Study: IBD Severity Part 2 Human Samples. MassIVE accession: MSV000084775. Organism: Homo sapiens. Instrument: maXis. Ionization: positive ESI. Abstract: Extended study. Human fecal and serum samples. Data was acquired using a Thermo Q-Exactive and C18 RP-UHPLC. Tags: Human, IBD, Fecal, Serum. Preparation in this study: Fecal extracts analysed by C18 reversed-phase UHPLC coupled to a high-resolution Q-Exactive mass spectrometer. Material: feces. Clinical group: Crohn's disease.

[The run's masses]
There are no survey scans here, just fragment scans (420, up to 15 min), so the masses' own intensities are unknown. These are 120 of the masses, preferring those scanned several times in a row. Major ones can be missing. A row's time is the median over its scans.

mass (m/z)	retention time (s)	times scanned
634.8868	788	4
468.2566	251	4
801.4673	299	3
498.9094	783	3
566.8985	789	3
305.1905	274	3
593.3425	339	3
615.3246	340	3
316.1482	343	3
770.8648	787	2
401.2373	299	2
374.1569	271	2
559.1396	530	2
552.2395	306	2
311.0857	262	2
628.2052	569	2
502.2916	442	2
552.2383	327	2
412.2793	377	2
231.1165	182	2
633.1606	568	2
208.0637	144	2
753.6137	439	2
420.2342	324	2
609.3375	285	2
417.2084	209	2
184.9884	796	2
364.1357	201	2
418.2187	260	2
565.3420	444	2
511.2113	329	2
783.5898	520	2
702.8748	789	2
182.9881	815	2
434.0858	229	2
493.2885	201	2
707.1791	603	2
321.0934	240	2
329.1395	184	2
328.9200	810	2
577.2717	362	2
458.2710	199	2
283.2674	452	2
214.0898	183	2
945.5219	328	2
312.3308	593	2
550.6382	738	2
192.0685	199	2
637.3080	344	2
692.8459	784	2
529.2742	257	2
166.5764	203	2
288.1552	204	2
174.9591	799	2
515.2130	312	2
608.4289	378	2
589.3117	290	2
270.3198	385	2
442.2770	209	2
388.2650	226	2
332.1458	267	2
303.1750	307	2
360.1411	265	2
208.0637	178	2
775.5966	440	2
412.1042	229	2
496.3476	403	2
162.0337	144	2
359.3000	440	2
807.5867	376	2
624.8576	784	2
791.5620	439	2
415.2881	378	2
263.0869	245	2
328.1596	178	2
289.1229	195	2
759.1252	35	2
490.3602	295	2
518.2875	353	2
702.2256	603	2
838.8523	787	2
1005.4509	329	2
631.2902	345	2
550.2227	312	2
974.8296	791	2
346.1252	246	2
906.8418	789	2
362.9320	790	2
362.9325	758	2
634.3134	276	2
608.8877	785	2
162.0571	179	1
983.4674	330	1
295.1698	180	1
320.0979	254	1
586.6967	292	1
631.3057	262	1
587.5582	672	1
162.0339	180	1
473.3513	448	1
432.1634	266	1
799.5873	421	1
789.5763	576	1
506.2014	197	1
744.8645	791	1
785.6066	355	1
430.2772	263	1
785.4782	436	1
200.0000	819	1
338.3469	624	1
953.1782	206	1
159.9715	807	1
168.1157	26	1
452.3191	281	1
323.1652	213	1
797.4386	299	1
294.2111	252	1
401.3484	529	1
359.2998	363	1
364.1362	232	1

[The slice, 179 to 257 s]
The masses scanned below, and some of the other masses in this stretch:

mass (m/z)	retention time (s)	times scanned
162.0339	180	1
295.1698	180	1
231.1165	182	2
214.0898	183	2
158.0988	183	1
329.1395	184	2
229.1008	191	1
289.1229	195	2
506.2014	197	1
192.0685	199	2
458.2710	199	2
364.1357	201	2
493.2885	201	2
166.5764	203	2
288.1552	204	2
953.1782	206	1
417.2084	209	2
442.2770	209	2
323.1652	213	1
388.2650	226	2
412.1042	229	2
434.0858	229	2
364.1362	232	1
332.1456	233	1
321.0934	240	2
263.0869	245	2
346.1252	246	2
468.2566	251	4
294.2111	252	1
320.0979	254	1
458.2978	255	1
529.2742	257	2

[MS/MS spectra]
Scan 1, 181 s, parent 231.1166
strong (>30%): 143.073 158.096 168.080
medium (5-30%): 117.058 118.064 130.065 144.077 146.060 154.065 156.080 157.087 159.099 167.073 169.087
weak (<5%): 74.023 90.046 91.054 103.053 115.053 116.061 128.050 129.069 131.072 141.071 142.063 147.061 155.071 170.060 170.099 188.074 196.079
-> [M+H]+ of C13H14N2O2, probably Tetrahydroharman-3-carboxylic acid, CC1NC(C(=O)O)Cc2c1[nH]c1ccccc21. Estimated probability 0.85. Likely class: Harmala alkaloids.
Assigned peaks: 118.064: C8H8N+ (C5H7NO2 lost) | 130.065: C9H8N+ indolylmethyl (quinolinium) | 146.060: C9H8NO+ (C4H7NO lost) | 154.065: C11H8N+ (C2H7NO2 lost) | 156.080: C11H10N+ (C2H5NO2 lost) | 158.096: C11H12N+ (C2H3NO2 lost) | 168.080: C12H10N+ (CH5NO2 lost)
Chance of each structure for C13H14N2O2 [M+H]+: Tetrahydroharman-3-carboxylic acid, CC1NC(C(=O)O)Cc2c1[nH]c1ccccc21: 0.85 | something else: 0.15

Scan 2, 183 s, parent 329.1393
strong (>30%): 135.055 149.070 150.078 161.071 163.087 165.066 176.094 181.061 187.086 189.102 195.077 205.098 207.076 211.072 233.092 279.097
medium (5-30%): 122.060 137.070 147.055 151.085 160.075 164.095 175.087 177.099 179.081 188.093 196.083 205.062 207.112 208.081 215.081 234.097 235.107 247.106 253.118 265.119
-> Ion C14H21N2O7+, likely [M+H]+ of C14H20N2O7; structure open. Estimated probability 0.87.
Assigned peaks: 122.060: C7H8NO+ | 135.055: C7H7N2O+ (C7H14O6 lost) | 137.070: C7H9N2O+ (C7H12O6 lost) | 147.055: C8H7N2O+ (C6H14O6 lost) | 149.070: C8H9N2O+ (C6H12O6 lost) | 151.085: C8H11N2O+ (C6H10O6 lost) | 160.075: C10H10NO+ (C4H11NO6 lost) | 161.071: C9H9N2O+ (C5H12O6 lost) | 163.087: C9H11N2O+ (C5H10O6 lost) | 165.066: C8H9N2O2+ (C6H12O5 lost) | 175.087: C10H11N2O+ (C4H10O6 lost) | 179.081: C9H11N2O2+ (C5H10O5 lost) | 181.061: C8H9N2O3+ (C6H12O4 lost) | 187.086: C11H11N2O+ | 189.102: C11H13N2O+ (C3H8O6 lost) | 195.077: C9H11N2O3+ (C5H10O4 lost) | 205.098: C11H13N2O2+ (C3H8O5 lost) | 207.076: C10H11N2O3+ (C4H10O4 lost) | 207.112: C11H15N2O2+ (C3H6O5 lost) | 211.072: C9H11N2O4+ (C5H10O3 lost) | 215.081: C12H11N2O2+ | 233.092: C12H13N2O3+ | 235.107: C12H15N2O3+ (C2H6O4 lost) | 247.106: C13H15N2O3+ | 253.118: C12H17N2O4+ (C2H4O3 lost) | 265.119: C13H17N2O4+ (CH2O2 + H2O lost) | 279.097: C13H15N2O5+
Chance of each structure for C14H20N2O7 [M+H]+: COC1=C(NC(C(=O)O)C(C)O)CC(CO)=CC1=NCC(=O)O: 0.39 | something else: 0.61

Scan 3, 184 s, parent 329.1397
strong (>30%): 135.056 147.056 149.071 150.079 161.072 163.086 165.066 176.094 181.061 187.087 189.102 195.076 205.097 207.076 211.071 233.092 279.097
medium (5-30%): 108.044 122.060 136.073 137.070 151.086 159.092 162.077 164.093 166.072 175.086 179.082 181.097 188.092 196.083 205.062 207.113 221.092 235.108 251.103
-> Likely calcium adduct ion: CaC10H27NO8+. Estimated probability 0.52.

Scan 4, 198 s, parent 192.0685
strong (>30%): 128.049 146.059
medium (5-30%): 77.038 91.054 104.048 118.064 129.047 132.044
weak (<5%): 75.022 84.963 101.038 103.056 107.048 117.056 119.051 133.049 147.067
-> Likely calcium adduct ion: CaC7H12N4+. Estimated probability 0.59.

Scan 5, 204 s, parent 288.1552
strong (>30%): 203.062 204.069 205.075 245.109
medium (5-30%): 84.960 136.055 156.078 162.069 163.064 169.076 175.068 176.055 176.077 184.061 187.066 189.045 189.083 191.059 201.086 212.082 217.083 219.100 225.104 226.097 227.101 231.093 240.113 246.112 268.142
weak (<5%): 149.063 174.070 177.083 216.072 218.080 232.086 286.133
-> Reads as metal adduct ion. Estimated probability 0.70.

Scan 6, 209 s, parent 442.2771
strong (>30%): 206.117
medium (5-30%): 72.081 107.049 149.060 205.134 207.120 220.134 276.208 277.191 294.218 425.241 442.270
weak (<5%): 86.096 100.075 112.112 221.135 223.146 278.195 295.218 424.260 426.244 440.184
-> Ion C25H36N3O4+, likely [M+H]+ of C25H35N3O4; structure open. Estimated probability 0.87. Likely class: Phenols.
Assigned peaks: 72.081: C4H10N+ | 107.049: C7H7O+ | 149.060: C9H9O2+ | 205.134: C12H17N2O+ | 206.117: C12H16NO2+ | 220.134: C13H18NO2+ | 276.208: C16H26N3O+ (C9H10O3 lost) | 425.241: C25H33N2O4+ (NH3 lost) | 442.270: precursor
Chance of each structure for C25H35N3O4 [M+H]+: NCCCCN(CCCNC(=O)CCc1ccc(O)cc1)C(=O)CCc1ccc(O)cc1 (in silico): 0.11 | O=C(CCc1ccc(O)cc1)NCCCCNCCCNC(=O)CCc1ccc(O)cc1 (in silico): 0.05 | something else: 0.84

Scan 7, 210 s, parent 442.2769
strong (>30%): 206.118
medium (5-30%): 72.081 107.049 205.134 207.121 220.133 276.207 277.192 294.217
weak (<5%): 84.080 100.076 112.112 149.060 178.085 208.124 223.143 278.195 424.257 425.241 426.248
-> Ion C25H36N3O4+, likely [M+H]+ of C25H35N3O4; structure open. Estimated probability 0.87. Likely class: Phenols.
Assigned peaks: 72.081: C4H10N+ | 107.049: C7H7O+ | 149.060: C9H9O2+ | 205.134: C12H17N2O+ | 206.118: C12H16NO2+ | 220.133: C13H18NO2+ | 276.207: C16H26N3O+ (C9H10O3 lost) | 425.241: C25H33N2O4+ (NH3 lost)
Chance of each structure for C25H35N3O4 [M+H]+: NCCCCN(CCCNC(=O)CCc1ccc(O)cc1)C(=O)CCc1ccc(O)cc1 (in silico): 0.11 | O=C(CCc1ccc(O)cc1)NCCCCNCCCNC(=O)CCc1ccc(O)cc1 (in silico): 0.05 | something else: 0.84

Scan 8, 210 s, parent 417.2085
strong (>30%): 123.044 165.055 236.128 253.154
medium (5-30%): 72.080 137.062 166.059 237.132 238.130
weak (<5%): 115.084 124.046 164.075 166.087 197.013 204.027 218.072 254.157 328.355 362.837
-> Ion C22H29N2O6+, likely [M+H]+ of C22H28N2O6; structure open. This scan alone may not settle the call. Estimated probability 0.89.
Assigned peaks: 72.080: C4H10N+ | 123.044: C7H7O2+ | 165.055: C9H9O3+ | 236.128: C13H18NO3+ (C9H11NO3 lost) | 253.154: C13H21N2O3+ (C9H8O3 lost)
Chance of each structure for C22H28N2O6 [M+H]+: O=C(CCc1ccc(O)c(O)c1)NCCCCNC(=O)CCc1ccc(O)c(O)c1 (in silico): 0.17 | O=C(CCc1ccc(O)cc1O)NCCCCNC(=O)CCc1ccc(O)cc1O: 0.03 | something else: 0.80

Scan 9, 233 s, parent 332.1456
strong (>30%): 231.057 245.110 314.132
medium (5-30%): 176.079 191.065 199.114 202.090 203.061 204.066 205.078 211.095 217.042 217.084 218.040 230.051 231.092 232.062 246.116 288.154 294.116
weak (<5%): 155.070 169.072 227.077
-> Tentative composition C17H19FN3O3+. This scan alone may not settle the call. Estimated probability 0.62.
Assigned peaks: 155.070: C8H11O3+ (C9H8FN3 lost) | 204.066: C11H10NO3+ (C6H9FN2 lost) | 205.078: C11H10FN2O+ (C6H9NO2 lost) | 217.084: C13H13O3+ (C4H6FN3 lost) | 231.057: C12H8FN2O2+ (C5H11NO lost)

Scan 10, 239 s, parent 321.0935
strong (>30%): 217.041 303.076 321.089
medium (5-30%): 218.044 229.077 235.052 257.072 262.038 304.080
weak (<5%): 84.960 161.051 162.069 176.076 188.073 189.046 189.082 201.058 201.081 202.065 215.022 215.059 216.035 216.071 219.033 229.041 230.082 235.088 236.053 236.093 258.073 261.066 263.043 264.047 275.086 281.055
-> [M+H]+ of C15H13FN2O5; best candidate, uncertain: O=C(O)CNc1cc2c(cc1F)c(=O)c(C(=O)O)cn2C1CC1. Estimated probability 0.61.
Assigned peaks: 201.081: C12H10FN2+ (C3H4O5 lost) | 229.077: C13H10FN2O+ (C2H4O4 lost) | 235.052: C11H8FN2O3+ (C4H6O2 lost) | 257.072: C14H10FN2O2+ (CH2O2 + H2O lost) | 303.076: C15H12FN2O4+ (H2O lost) | 321.089: precursor
Chance of each structure for C15H13FN2O5 [M+H]+: O=C(O)CNc1cc2c(cc1F)c(=O)c(C(=O)O)cn2C1CC1: 0.61 | something else: 0.39

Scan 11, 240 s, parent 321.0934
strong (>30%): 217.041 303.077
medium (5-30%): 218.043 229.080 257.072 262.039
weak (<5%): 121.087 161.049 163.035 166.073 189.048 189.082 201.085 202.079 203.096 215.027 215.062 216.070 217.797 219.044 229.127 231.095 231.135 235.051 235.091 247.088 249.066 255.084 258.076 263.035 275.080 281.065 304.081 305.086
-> [M+H]+ of C15H13FN2O5; best candidate, uncertain: O=C(O)CNc1cc2c(cc1F)c(=O)c(C(=O)O)cn2C1CC1. Estimated probability 0.61.
Assigned peaks: 217.041: C11H6FN2O2+ (C4H8O3 lost) | 257.072: C14H10FN2O2+ (CH2O2 + H2O lost) | 303.077: C15H12FN2O4+ (H2O lost)
Chance of each structure for C15H13FN2O5 [M+H]+: O=C(O)CNc1cc2c(cc1F)c(=O)c(C(=O)O)cn2C1CC1: 0.61 | something else: 0.39

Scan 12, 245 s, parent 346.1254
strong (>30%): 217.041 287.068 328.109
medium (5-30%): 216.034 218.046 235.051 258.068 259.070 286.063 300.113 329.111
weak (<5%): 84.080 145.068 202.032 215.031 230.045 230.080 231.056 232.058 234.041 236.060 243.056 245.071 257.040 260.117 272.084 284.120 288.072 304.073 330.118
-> [M+H]+ of C17H16FN3O4, probably 3-oxociprofloxacin, O=C1CN(c2cc3c(cc2F)c(=O)c(C(=O)O)cn3C2CC2)CCN1. Estimated probability 0.71. Likely class: Quinolines and derivatives.
Assigned peaks: 258.068: C13H9FN3O2+ (C4H8O2 lost) | 259.070: C13H11N2O4+ (C4H6FN lost) | 286.063: C14H9FN3O3+ (C3H8O lost) | 287.068: C16H12FO4+ (CH5N3 lost) | 300.113: C16H15FN3O2+ (CH2O2 lost) | 328.109: C17H15FN3O3+ (H2O lost)
Chance of each structure for C17H16FN3O4 [M+H]+: 3-oxociprofloxacin, O=C1CN(c2cc3c(cc2F)c(=O)c(C(=O)O)cn3C2CC2)CCN1: 0.71 | something else: 0.29

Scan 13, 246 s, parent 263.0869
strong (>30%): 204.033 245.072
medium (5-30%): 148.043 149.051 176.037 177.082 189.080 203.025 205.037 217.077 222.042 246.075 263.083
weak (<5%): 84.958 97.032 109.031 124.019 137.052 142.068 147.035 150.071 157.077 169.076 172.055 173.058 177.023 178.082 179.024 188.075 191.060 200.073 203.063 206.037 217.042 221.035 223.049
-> Ion C13H12FN2O3+, likely [M+H]+ of C13H11FN2O3; structure open. Estimated probability 0.83. Likely class: Quinolines and derivatives.
Assigned peaks: 149.051: C8H6FN2+ (C5H6O3 lost) | 177.082: C10H10FN2+ (C3H2O3 lost) | 189.080: C11H10FN2+ (C2H2O3 lost) | 203.063: C11H8FN2O+ (C2H4O2 lost) | 217.077: C12H10FN2O+ (CH2O2 lost) | 221.035: C10H6FN2O3+ (C3H6 lost) | 223.049: C10H8FN2O3+ (C3H4 lost) | 245.072: C13H10FN2O2+ (H2O lost) | 263.083: precursor
Chance of each structure for C13H11FN2O3 [M+H]+: Nc1cc2c(cc1F)c(=O)c(C(=O)O)cn2C1CC1: 0.41 | Nc1c(F)ccc2c1c(=O)c(C(=O)O)cn2C1CC1: 0.03 | something else: 0.56

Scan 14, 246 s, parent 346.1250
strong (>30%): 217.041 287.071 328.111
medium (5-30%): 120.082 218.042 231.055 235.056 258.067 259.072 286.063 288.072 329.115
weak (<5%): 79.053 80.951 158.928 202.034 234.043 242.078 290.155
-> [M+H]+ of C17H16FN3O4, probably 3-oxociprofloxacin, O=C1CN(c2cc3c(cc2F)c(=O)c(C(=O)O)cn3C2CC2)CCN1. Estimated probability 0.71.
Assigned peaks: 235.056: C16H8FO+ | 286.063: C14H9FN3O3+ (C3H8O lost) | 287.071: C16H12FO4+ (CH5N3 lost) | 328.111: C17H15FN3O3+ (H2O lost)
Chance of each structure for C17H16FN3O4 [M+H]+: 3-oxociprofloxacin, O=C1CN(c2cc3c(cc2F)c(=O)c(C(=O)O)cn3C2CC2)CCN1: 0.71 | something else: 0.29

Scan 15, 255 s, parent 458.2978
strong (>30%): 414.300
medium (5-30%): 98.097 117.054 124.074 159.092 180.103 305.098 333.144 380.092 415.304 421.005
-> Tentative composition C27H40NO5+. Estimated probability 0.87.
Assigned peaks: 98.097: C6H12N+ | 117.054: C5H9O3+ | 124.074: C7H10NO+ | 180.103: C10H14NO2+ | 414.300: C26H40NO3+ (CO2 lost)

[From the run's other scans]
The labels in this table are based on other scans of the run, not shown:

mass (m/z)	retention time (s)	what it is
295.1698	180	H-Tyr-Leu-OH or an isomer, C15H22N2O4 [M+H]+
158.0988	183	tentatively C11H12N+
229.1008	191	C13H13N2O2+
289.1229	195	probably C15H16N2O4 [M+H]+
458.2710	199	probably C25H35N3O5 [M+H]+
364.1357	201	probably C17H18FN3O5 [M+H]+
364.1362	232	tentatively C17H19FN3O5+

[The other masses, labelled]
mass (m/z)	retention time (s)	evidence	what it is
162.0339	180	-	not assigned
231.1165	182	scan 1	likely Tetrahydroharman-3-carboxylic acid, C13H14N2O2 [M+H]+
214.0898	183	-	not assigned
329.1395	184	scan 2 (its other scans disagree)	probably C14H20N2O7 [M+H]+
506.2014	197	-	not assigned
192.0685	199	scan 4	probably a calcium adduct ion
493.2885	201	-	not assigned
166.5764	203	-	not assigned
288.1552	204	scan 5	probably a metal adduct ion
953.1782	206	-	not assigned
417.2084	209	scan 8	probably C22H28N2O6 [M+H]+
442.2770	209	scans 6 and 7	probably C25H35N3O4 [M+H]+
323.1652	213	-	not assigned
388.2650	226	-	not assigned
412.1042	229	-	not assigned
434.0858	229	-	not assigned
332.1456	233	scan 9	tentatively C17H19FN3O3+
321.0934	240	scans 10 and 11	tentatively O=C(O)CNc1cc2c(cc1F)c(=O)c(C(=O)O)cn2C1CC1, C15H13FN2O5 [M+H]+
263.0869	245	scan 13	probably C13H11FN2O3 [M+H]+
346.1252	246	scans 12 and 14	likely 3-oxociprofloxacin, C17H16FN3O4 [M+H]+
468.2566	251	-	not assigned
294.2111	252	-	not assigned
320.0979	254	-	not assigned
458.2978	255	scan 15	tentatively C27H40NO5+
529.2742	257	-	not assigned